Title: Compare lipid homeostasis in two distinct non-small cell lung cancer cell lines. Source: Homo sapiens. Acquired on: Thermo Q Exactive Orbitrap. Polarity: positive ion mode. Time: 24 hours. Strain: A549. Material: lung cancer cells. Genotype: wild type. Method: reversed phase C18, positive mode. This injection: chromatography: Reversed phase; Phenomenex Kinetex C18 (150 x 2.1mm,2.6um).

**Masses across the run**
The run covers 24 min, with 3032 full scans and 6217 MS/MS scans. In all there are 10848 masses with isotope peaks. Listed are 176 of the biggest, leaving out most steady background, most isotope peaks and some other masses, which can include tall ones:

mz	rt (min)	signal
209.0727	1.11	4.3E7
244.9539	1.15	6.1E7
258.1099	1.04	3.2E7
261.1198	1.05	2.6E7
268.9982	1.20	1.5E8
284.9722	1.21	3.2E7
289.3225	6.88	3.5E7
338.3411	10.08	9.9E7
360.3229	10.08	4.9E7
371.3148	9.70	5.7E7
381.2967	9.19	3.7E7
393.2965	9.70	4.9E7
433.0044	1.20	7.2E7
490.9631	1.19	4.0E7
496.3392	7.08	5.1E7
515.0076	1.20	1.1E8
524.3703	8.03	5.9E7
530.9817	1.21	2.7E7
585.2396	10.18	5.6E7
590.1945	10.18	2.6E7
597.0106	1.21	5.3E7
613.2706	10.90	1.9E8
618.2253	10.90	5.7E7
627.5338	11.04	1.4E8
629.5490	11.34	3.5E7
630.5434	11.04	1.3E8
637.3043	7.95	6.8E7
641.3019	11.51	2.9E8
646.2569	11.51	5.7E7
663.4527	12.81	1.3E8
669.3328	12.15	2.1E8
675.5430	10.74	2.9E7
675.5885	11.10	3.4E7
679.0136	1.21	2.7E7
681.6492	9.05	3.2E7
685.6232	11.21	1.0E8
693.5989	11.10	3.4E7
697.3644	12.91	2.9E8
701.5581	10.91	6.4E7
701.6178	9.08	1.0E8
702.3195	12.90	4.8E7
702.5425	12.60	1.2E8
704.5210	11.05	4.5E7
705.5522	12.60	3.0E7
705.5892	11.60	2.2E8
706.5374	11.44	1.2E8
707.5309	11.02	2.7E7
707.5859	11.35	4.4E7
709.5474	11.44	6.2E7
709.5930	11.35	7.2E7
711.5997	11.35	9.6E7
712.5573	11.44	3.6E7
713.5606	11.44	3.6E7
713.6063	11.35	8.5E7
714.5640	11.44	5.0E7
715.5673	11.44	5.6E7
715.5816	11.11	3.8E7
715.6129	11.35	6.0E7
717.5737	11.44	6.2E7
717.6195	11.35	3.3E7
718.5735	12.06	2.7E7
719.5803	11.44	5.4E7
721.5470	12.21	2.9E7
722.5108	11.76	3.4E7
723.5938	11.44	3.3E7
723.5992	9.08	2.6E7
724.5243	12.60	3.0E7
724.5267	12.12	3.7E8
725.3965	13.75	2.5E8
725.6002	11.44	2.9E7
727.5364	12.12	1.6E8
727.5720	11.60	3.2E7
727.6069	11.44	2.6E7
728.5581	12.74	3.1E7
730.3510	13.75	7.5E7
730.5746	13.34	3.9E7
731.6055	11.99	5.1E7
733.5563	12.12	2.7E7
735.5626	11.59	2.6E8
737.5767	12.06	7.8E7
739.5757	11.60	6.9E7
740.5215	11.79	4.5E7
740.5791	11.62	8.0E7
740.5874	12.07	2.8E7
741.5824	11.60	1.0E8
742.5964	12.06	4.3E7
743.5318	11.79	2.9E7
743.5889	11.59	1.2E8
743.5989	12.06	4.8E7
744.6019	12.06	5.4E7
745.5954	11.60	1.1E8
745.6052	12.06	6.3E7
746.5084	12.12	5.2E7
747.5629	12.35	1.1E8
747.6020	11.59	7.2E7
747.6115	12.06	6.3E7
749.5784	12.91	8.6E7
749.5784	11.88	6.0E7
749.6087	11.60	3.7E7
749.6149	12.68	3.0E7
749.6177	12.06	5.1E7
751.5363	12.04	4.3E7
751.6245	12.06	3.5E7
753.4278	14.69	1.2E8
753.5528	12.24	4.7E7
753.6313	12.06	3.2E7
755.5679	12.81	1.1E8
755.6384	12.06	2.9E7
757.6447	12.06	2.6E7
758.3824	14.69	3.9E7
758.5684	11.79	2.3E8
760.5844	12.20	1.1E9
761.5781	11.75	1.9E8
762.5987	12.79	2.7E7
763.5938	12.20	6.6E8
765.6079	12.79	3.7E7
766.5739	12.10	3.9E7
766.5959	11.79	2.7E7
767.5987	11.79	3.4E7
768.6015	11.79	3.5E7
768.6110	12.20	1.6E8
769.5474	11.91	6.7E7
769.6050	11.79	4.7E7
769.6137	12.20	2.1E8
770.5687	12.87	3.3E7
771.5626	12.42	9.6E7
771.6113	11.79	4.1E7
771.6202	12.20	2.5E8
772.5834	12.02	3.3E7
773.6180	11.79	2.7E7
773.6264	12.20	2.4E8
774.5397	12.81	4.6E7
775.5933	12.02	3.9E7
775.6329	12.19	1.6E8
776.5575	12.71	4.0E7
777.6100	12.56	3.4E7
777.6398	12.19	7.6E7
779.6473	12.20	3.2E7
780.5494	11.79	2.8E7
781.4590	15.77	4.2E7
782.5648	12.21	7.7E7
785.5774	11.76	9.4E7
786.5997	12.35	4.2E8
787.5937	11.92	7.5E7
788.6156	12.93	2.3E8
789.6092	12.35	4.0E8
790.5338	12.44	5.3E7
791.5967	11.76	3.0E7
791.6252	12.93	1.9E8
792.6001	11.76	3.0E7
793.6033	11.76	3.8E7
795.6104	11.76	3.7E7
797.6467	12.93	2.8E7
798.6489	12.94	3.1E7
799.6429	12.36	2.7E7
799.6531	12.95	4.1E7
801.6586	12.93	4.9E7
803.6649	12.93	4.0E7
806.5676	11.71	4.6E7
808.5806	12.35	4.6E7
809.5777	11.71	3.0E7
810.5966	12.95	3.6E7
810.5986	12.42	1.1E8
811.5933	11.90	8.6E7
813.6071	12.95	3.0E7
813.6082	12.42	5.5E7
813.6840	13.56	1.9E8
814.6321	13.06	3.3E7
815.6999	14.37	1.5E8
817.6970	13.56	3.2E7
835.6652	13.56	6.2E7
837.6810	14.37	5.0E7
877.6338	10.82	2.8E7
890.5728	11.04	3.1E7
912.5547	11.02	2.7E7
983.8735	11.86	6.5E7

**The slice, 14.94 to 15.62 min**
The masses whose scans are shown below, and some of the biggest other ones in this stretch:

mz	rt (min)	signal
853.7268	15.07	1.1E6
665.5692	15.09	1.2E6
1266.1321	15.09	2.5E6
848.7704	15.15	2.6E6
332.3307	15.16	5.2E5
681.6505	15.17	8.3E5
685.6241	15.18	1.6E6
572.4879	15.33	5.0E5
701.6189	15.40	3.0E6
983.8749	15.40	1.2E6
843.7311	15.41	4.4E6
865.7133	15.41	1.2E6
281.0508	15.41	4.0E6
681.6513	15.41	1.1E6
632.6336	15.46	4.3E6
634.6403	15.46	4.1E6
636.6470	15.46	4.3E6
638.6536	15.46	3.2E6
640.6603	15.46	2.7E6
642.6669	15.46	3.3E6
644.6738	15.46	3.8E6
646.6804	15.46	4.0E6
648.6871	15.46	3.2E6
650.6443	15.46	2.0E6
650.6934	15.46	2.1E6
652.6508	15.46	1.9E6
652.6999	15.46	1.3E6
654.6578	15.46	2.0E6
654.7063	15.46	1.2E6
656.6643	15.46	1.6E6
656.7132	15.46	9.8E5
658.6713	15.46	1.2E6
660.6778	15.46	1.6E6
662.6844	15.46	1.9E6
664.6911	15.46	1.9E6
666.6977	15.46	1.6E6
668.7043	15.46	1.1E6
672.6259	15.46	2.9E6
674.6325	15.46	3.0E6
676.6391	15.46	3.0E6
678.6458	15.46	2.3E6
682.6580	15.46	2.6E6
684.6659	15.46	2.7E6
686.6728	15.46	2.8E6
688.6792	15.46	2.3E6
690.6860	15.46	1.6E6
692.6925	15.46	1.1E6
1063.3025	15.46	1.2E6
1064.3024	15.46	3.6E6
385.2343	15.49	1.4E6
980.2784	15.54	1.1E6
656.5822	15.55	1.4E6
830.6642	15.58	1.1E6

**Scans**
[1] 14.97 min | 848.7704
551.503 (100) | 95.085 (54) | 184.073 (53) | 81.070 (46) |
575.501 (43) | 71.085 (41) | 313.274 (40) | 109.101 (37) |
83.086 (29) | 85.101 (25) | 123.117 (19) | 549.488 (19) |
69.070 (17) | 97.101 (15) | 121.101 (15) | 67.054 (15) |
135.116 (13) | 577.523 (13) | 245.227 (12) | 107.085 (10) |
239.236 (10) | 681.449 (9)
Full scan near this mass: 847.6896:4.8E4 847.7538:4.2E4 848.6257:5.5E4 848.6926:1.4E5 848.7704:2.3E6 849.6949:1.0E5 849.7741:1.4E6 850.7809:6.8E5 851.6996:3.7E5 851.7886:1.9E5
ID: triacylglycerol; TG 50:2; C53H98O6; [M+NH4]+.
Assigned peaks:
- 575.501 C37H67O4+
- 551.503 C35H67O4+
- 549.488 C35H65O4+
- 313.274 C19H37O3+
- 245.227 C18H29+
- 239.236 C16H31O+
- 135.116 C10H15+
- 123.117 C9H15+
- 121.101 C9H13+
- 109.101 C8H13+
- 107.085 C8H11+
- 97.101 C7H13+
- 95.085 C7H11+
- 85.101 C6H13+
- 83.086 C6H11+
- 81.070 C6H9+
- 71.085 C5H11+
- 69.070 C5H9+
- 67.054 C5H7+

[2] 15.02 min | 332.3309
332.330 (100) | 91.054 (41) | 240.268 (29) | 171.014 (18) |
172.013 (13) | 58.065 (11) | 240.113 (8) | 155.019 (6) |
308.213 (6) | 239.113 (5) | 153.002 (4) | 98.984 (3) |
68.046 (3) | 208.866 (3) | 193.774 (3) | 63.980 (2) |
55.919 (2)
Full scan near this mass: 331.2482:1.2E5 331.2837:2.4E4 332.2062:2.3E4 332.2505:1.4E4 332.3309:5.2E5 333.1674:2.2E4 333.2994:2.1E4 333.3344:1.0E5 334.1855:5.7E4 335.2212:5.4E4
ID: Benzyl-dimethyl-tetradecylammonium, CCCCCCCCCCCCCC[N+](C)(C)Cc1ccccc1 or a close isomer (C23H42N, [M]+). Estimated probability 0.98. Class: Benzene and substituted derivatives.
Assigned peaks:
- 332.330 C23H42N+ precursor
- 240.268 C16H34N+ (C7H8 lost)
- 91.054 C7H7+
- 58.065 C3H8N+
Possible structures for C23H42N [M]+ (probability):
- Benzyl-dimethyl-tetradecylammonium, CCCCCCCCCCCCCC[N+](C)(C)Cc1ccccc1 0.48
- other 0.52

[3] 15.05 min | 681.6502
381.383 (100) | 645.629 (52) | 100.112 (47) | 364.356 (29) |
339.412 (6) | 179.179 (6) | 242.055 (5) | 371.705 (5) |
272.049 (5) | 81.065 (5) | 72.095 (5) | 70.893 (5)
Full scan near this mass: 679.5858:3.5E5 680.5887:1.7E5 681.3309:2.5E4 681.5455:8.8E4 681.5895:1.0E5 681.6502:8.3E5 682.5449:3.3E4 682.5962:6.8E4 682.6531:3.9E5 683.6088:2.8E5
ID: Ion C42H85N2O4+, likely [M+H]+ of C42H84N2O4; structure open. Estimated probability 0.97. Class: Fatty Acyls.
Assigned peaks:
- 645.629 C42H81N2O2+ (2 H2O lost)
- 381.383 C24H49N2O+
- 364.356 C24H46NO+
- 179.179 C13H23+
- 100.112 C6H14N+

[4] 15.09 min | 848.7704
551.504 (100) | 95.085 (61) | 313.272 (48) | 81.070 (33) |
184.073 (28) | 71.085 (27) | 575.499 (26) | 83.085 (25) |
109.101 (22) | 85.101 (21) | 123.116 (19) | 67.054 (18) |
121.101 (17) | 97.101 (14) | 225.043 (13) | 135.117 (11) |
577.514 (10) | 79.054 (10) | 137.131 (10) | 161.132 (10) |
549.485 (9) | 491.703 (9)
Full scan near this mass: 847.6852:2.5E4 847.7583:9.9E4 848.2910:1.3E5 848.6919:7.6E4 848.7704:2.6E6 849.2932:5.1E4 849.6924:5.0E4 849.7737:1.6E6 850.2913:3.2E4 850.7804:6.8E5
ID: triacylglycerol; TG 50:2; C53H98O6; [M+NH4]+.
Assigned peaks:
- 551.504 C35H67O4+
- 549.485 C35H65O4+
- 313.272 C19H37O3+
- 161.132 C12H17+
- 137.131 C10H17+
- 135.117 C10H15+
- 123.116 C9H15+
- 121.101 C9H13+
- 109.101 C8H13+
- 97.101 C7H13+
- 95.085 C7H11+
- 85.101 C6H13+
- 83.085 C6H11+
- 81.070 C6H9+
- 79.054 C6H7+
- 71.085 C5H11+
- 67.054 C5H7+

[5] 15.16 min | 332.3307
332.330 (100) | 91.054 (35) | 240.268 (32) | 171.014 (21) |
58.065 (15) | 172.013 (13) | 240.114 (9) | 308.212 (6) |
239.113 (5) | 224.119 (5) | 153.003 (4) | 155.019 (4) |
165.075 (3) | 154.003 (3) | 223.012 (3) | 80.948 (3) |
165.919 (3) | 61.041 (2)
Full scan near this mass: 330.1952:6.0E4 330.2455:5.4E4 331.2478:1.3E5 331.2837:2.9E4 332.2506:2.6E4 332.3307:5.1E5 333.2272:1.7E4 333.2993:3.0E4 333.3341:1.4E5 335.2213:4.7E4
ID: Benzyl-dimethyl-tetradecylammonium, CCCCCCCCCCCCCC[N+](C)(C)Cc1ccccc1 or a close isomer (C23H42N, [M]+). Estimated probability 0.98. Class: Benzene and substituted derivatives.
Assigned peaks:
- 332.330 C23H42N+ precursor
- 240.268 C16H34N+ (C7H8 lost)
- 91.054 C7H7+
- 58.065 C3H8N+
Possible structures for C23H42N [M]+ (probability):
- Benzyl-dimethyl-tetradecylammonium, CCCCCCCCCCCCCC[N+](C)(C)Cc1ccccc1 0.48
- other 0.52

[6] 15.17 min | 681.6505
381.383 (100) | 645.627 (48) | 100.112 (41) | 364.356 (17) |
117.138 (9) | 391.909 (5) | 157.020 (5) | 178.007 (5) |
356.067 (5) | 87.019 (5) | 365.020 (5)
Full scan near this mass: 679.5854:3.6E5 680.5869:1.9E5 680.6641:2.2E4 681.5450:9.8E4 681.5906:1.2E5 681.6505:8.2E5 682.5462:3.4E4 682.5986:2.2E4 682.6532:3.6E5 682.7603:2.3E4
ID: Ion formula C42H85N2O4+; adduct and structure open. Estimated probability 1.00. Class: Fatty Acyls.
Assigned peaks:
- 645.627 C42H81N2O2+ (2 H2O lost)
- 381.383 C24H49N2O+
- 364.356 C24H46NO+
- 117.138 C6H17N2+
- 100.112 C6H14N+
- 87.019 C2H3N2O2+

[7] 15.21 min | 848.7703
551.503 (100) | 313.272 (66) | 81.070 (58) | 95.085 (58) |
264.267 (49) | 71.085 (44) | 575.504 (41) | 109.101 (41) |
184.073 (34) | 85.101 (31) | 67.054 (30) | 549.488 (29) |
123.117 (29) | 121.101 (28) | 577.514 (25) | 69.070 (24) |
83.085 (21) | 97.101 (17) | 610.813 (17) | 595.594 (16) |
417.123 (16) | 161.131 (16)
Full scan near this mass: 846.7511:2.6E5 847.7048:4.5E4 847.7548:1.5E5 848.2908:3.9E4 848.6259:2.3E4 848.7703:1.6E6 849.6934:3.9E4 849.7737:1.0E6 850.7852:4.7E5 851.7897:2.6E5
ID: The ion is best explained as C53H102NO6+.
Assigned peaks:
- 575.504 C37H67O4+
- 551.503 C35H67O4+
- 549.488 C35H65O4+
- 313.272 C19H37O3+
- 264.267 C18H34N+
- 161.131 C12H17+
- 123.117 C9H15+
- 121.101 C9H13+
- 109.101 C8H13+
- 97.101 C7H13+
- 95.085 C7H11+
- 85.101 C6H13+
- 83.085 C6H11+
- 81.070 C6H9+
- 71.085 C5H11+
- 69.070 C5H9+
- 67.054 C5H7+

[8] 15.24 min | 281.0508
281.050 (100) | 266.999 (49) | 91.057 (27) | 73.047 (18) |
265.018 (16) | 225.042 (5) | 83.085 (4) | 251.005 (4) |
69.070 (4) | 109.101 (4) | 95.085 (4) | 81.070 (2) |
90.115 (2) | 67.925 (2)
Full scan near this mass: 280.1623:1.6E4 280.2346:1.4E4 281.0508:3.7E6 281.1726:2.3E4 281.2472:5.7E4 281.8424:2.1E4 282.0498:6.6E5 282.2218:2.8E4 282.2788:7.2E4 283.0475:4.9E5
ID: Likely siloxane background ion. Estimated probability 0.95.

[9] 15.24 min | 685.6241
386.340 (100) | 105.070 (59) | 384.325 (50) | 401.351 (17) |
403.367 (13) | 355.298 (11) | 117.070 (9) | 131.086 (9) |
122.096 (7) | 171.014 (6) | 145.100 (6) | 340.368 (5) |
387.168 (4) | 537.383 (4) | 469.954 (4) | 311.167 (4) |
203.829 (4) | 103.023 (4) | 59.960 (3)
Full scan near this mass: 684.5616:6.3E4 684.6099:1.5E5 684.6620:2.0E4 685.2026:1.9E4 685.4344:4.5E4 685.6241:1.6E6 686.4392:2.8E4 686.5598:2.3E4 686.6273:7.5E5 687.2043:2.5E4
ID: Best ion formula, uncertain: C44H81N2O3+. Estimated probability 0.67.
Assigned peaks:
- 403.367 C26H47N2O+
- 401.351 C26H45N2O+
- 386.340 C26H44NO+
- 384.325 C26H42NO+
- 355.298 C25H39O+
- 145.100 C11H13+
- 131.086 C10H11+
- 122.096 C8H12N+
- 117.070 C9H9+
- 105.070 C8H9+
Possible structures for C44H80N2O3 [M+H]+ (probability):
- CCCCCCCCCCCCCCCCCC(=O)NCc1cccc(CNC(=O)CCCCCCCCCCC(O)CCCCCC)c1 0.15
- CCCCCCCCCCCCCCCCCC(=O)NCc1ccc(CNC(=O)CCCCCCCCCCC(O)CCCCCC)cc1 (in silico) 0.04
- other 0.81

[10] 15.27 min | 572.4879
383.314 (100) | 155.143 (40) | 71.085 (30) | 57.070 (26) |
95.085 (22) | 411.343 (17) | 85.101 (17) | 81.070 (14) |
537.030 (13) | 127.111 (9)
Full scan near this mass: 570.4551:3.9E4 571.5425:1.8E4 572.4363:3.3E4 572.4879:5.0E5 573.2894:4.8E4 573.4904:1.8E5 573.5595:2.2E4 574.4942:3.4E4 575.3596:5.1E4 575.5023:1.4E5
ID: Level 3: TG 30:0 | C33H62O6 | [M+NH4]+. Only the total of carbons and double bonds is known.
Assigned peaks:
- 383.314 C23H43O4+ (C10H23NO2 lost)
- 155.143 C10H19O+
- 127.111 C8H15O+
- 95.085 C7H11+
- 85.101 C6H13+
- 81.070 C6H9+
- 71.085 C5H11+
- 57.070 C4H9+

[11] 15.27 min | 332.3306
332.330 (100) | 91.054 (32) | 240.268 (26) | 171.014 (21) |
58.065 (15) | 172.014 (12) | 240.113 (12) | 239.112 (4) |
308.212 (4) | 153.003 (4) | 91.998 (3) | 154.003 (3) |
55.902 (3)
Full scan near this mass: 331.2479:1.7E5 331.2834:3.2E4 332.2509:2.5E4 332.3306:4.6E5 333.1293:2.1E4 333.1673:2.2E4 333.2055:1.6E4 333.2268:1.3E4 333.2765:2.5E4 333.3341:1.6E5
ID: Benzyl-dimethyl-tetradecylammonium, CCCCCCCCCCCCCC[N+](C)(C)Cc1ccccc1 or a close isomer (C23H42N, [M]+). Estimated probability 0.98. Class: Benzene and substituted derivatives.
Assigned peaks:
- 332.330 C23H42N+ precursor
- 240.268 C16H34N+ (C7H8 lost)
- 91.054 C7H7+
- 58.065 C3H8N+
Possible structures for C23H42N [M]+ (probability):
- Benzyl-dimethyl-tetradecylammonium, CCCCCCCCCCCCCC[N+](C)(C)Cc1ccccc1 0.48
- other 0.52

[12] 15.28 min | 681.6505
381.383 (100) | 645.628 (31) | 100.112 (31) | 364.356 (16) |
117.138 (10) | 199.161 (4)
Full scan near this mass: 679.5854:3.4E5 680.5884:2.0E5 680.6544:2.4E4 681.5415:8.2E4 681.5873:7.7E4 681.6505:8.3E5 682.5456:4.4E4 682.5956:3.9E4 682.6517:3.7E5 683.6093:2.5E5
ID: Ion C42H85N2O4+, likely [M+H]+ of C42H84N2O4; structure open. Estimated probability 0.99. Class: Fatty Acyls.
Assigned peaks:
- 645.628 C42H81N2O2+ (2 H2O lost)
- 381.383 C24H49N2O+
- 364.356 C24H46NO+
- 117.138 C6H17N2+
- 100.112 C6H14N+

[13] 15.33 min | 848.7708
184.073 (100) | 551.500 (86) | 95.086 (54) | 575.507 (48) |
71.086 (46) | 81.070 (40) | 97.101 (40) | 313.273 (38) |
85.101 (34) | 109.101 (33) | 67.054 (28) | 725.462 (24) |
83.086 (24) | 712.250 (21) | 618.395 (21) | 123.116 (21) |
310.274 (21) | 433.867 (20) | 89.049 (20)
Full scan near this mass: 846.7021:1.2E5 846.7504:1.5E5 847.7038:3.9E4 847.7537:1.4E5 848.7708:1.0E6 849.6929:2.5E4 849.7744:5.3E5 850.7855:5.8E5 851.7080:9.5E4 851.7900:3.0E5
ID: Fragments with one fitting formula: 123.116 C9H15+, 109.101 C8H13+, 97.101 C7H13+, 95.086 C7H11+, 85.101 C6H13+, 83.086 C6H11+, 81.070 C6H9+, 71.086 C5H11+, 67.054 C5H7+. No formula scored well. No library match.

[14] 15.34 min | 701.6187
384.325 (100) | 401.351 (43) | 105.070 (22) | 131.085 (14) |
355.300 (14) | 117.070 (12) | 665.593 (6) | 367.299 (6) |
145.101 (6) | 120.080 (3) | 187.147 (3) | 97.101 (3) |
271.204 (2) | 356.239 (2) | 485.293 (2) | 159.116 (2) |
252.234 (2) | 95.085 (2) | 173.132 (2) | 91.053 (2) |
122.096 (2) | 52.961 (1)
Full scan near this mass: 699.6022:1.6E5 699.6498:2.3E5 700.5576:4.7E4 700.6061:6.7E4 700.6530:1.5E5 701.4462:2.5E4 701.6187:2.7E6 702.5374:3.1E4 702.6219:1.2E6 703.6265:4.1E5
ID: Best ion formula, uncertain: C44H81N2O4+. Estimated probability 0.67. Class: Fatty Acyls.
Assigned peaks:
- 401.351 C26H45N2O+
- 384.325 C26H42NO+
- 367.299 C26H39O+
- 355.300 C25H39O+
- 145.101 C11H13+
- 131.085 C10H11+
- 117.070 C9H9+
- 105.070 C8H9+
Possible structures for C44H80N2O4 [M+H]+ (probability):
- CCCCCCC(O)CCCCCCCCCCC(=O)NCc1cccc(CNC(=O)CCCCCCCCCCC(O)CCCCCC)c1 0.47
- other 0.53

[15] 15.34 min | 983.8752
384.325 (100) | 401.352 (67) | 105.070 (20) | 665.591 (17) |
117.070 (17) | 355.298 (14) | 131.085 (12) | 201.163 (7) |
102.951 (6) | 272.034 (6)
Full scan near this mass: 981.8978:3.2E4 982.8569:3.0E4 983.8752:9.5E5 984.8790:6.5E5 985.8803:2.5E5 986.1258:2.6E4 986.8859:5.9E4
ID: Fragments with one fitting formula: 131.085 C10H11+, 117.070 C9H9+, 105.070 C8H9+. No formula scored well. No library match.

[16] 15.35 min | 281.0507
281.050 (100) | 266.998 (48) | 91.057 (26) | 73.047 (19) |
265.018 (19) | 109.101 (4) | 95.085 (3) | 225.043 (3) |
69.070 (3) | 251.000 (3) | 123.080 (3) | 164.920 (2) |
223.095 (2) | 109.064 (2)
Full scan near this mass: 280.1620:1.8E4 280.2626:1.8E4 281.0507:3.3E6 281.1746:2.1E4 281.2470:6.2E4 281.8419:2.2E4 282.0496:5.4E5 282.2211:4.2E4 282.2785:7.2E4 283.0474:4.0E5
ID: Likely siloxane background ion. Estimated probability 0.95.

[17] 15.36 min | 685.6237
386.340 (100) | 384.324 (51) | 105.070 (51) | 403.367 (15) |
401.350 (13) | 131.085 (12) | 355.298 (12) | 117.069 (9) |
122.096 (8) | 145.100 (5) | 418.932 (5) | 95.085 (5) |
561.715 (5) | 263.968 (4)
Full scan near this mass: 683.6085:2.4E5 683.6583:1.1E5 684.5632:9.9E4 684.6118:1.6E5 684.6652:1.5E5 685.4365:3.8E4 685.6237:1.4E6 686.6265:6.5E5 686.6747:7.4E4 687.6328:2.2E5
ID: Best ion formula, uncertain: C44H81N2O3+. Estimated probability 0.67.
Assigned peaks:
- 403.367 C26H47N2O+
- 386.340 C26H44NO+
- 384.324 C26H42NO+
- 355.298 C25H39O+
- 145.100 C11H13+
- 131.085 C10H11+
- 122.096 C8H12N+
- 117.069 C9H9+
- 105.070 C8H9+
- 95.085 C7H11+
Possible structures for C44H80N2O3 [M+H]+ (probability):
- CCCCCCCCCCCCCCCCCC(=O)NCc1cccc(CNC(=O)CCCCCCCCCCC(O)CCCCCC)c1 0.15
- CCCCCCCCCCCCCCCCCC(=O)NCc1ccc(CNC(=O)CCCCCCCCCCC(O)CCCCCC)cc1 (in silico) 0.04
- other 0.81

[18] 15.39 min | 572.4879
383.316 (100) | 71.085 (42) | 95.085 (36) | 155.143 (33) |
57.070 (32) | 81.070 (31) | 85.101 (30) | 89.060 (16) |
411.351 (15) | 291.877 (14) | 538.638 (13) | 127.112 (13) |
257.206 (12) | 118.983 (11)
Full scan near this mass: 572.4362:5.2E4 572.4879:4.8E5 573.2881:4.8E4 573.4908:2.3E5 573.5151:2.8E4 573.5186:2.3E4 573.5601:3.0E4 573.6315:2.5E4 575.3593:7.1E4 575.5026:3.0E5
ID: Level 3: TG 30:0 | C33H62O6 | [M+NH4]+.
Assigned peaks:
- 383.316 C23H43O4+ (C10H23NO2 lost)
- 155.143 C10H19O+
- 127.112 C8H15O+
- 95.085 C7H11+
- 85.101 C6H13+
- 81.070 C6H9+
- 71.085 C5H11+
- 57.070 C4H9+

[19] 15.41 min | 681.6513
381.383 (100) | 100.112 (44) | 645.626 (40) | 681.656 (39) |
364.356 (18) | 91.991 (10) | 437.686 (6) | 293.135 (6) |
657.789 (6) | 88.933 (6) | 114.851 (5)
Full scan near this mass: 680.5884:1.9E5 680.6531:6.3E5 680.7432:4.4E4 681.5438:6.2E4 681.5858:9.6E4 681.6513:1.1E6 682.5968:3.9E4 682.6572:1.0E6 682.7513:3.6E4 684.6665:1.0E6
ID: Ion C42H85N2O4+, likely [M+H]+ of C42H84N2O4; structure open. Estimated probability 0.97. Class: Fatty Acyls.
Assigned peaks:
- 681.656 C42H85N2O4+ precursor
- 645.626 C42H81N2O2+ (2 H2O lost)
- 381.383 C24H49N2O+
- 364.356 C24H46NO+
- 100.112 C6H14N+

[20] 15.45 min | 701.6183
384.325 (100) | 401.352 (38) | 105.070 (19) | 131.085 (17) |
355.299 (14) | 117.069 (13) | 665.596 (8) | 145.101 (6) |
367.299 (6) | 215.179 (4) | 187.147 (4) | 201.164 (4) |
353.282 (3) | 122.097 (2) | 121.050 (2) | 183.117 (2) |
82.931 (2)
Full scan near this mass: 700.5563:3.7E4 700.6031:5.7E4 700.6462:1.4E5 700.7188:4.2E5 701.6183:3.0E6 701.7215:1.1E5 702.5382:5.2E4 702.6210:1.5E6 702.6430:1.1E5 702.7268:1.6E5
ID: Best ion formula, uncertain: C44H81N2O4+. Estimated probability 0.67. Class: Fatty Acyls.
Assigned peaks:
- 665.596 C44H77N2O2+ (2 H2O lost)
- 401.352 C26H45N2O+
- 384.325 C26H42NO+
- 367.299 C26H39O+
- 355.299 C25H39O+
- 215.179 C16H23+
- 145.101 C11H13+
- 131.085 C10H11+
- 117.069 C9H9+
- 105.070 C8H9+
Possible structures for C44H80N2O4 [M+H]+ (probability):
- CCCCCCC(O)CCCCCCCCCCC(=O)NCc1cccc(CNC(=O)CCCCCCCCCCC(O)CCCCCC)c1 0.47
- other 0.53

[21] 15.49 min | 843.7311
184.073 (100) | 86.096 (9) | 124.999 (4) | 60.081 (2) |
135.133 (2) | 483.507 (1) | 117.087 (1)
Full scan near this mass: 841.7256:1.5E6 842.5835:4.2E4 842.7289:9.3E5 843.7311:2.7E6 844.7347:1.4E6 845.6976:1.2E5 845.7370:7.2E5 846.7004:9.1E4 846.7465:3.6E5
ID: sphingomyelin; SM 44:1;O2; C49H99N2O6P; [M+H]+.
Assigned peaks:
- 184.073 C5H15NO4P+
- 86.096 C5H12N+

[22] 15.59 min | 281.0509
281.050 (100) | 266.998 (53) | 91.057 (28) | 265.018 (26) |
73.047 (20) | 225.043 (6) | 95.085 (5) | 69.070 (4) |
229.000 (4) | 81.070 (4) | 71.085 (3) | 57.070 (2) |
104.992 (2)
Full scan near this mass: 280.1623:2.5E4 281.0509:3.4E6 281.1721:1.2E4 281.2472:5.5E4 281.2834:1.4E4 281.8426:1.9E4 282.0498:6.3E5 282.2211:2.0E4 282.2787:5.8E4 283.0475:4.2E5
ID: Likely siloxane background ion. Estimated probability 0.95.

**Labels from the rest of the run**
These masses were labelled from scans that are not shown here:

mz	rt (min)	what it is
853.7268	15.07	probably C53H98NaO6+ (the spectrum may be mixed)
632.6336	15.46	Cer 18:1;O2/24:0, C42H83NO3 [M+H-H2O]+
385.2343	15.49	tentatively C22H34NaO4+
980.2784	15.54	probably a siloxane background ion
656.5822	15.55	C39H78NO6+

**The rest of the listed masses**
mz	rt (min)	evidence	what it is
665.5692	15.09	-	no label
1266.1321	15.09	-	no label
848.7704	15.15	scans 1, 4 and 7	TG 50:2, C53H98O6 [M+NH4]+
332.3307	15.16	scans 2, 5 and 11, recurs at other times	Benzyl-dimethyl-tetradecylammonium or an isomer, C23H42N [M]+, usually a lab contaminant (perhaps background, or a peak's tail)
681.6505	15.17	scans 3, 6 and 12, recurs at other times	probably C42H84N2O4 [M+H]+ (perhaps background, or a peak's tail)
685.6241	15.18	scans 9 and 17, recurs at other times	tentatively C44H81N2O3+ (perhaps background, or a peak's tail)
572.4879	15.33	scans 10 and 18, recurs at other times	TG 30:0, C33H62O6 [M+NH4]+ (perhaps background, or a peak's tail)
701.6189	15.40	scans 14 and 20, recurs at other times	tentatively C44H81N2O4+ (perhaps background, or a peak's tail)
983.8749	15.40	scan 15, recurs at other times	no label (perhaps background, or a peak's tail)
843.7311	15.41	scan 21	SM 44:1;O2, C49H99N2O6P [M+H]+
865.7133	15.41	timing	probably [M+Na]+ of the molecule that gives 843.7311 (SM 44:1;O2)
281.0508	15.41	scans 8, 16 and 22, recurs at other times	probably a siloxane background ion (perhaps background, or a peak's tail)
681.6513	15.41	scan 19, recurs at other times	probably C42H84N2O4 [M+H]+ (perhaps background, or a peak's tail)
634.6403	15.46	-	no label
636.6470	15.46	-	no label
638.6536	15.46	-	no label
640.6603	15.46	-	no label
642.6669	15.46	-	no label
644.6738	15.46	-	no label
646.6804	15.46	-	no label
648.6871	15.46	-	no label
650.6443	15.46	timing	probably [M+H]+ of the molecule that gives 632.6336 (Cer 18:1;O2/24:0)
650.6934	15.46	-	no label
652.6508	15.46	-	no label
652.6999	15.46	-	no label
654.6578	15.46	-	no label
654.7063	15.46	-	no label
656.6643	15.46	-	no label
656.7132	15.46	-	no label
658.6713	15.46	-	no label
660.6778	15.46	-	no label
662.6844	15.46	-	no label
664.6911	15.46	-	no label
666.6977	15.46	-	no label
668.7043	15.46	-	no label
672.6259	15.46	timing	probably [M+Na]+ of the molecule that gives 632.6336 (Cer 18:1;O2/24:0)
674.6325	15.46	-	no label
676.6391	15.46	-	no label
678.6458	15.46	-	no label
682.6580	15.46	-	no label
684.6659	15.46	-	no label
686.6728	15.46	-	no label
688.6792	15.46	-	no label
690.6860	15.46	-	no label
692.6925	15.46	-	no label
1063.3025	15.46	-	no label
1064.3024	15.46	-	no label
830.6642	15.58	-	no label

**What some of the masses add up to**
- At 15.41 min, 2 masses probably come from one molecule, SM 44:1;O2 (C49H99N2O6P): 843.7311 [M+H]+ and 865.7133 [M+Na]+.
- At 15.46 min, 3 masses probably come from one molecule, Cer 18:1;O2/24:0 (C42H83NO3): 632.6336 [M+H-H2O]+, 650.6443 [M+H]+ and 672.6259 [M+Na]+.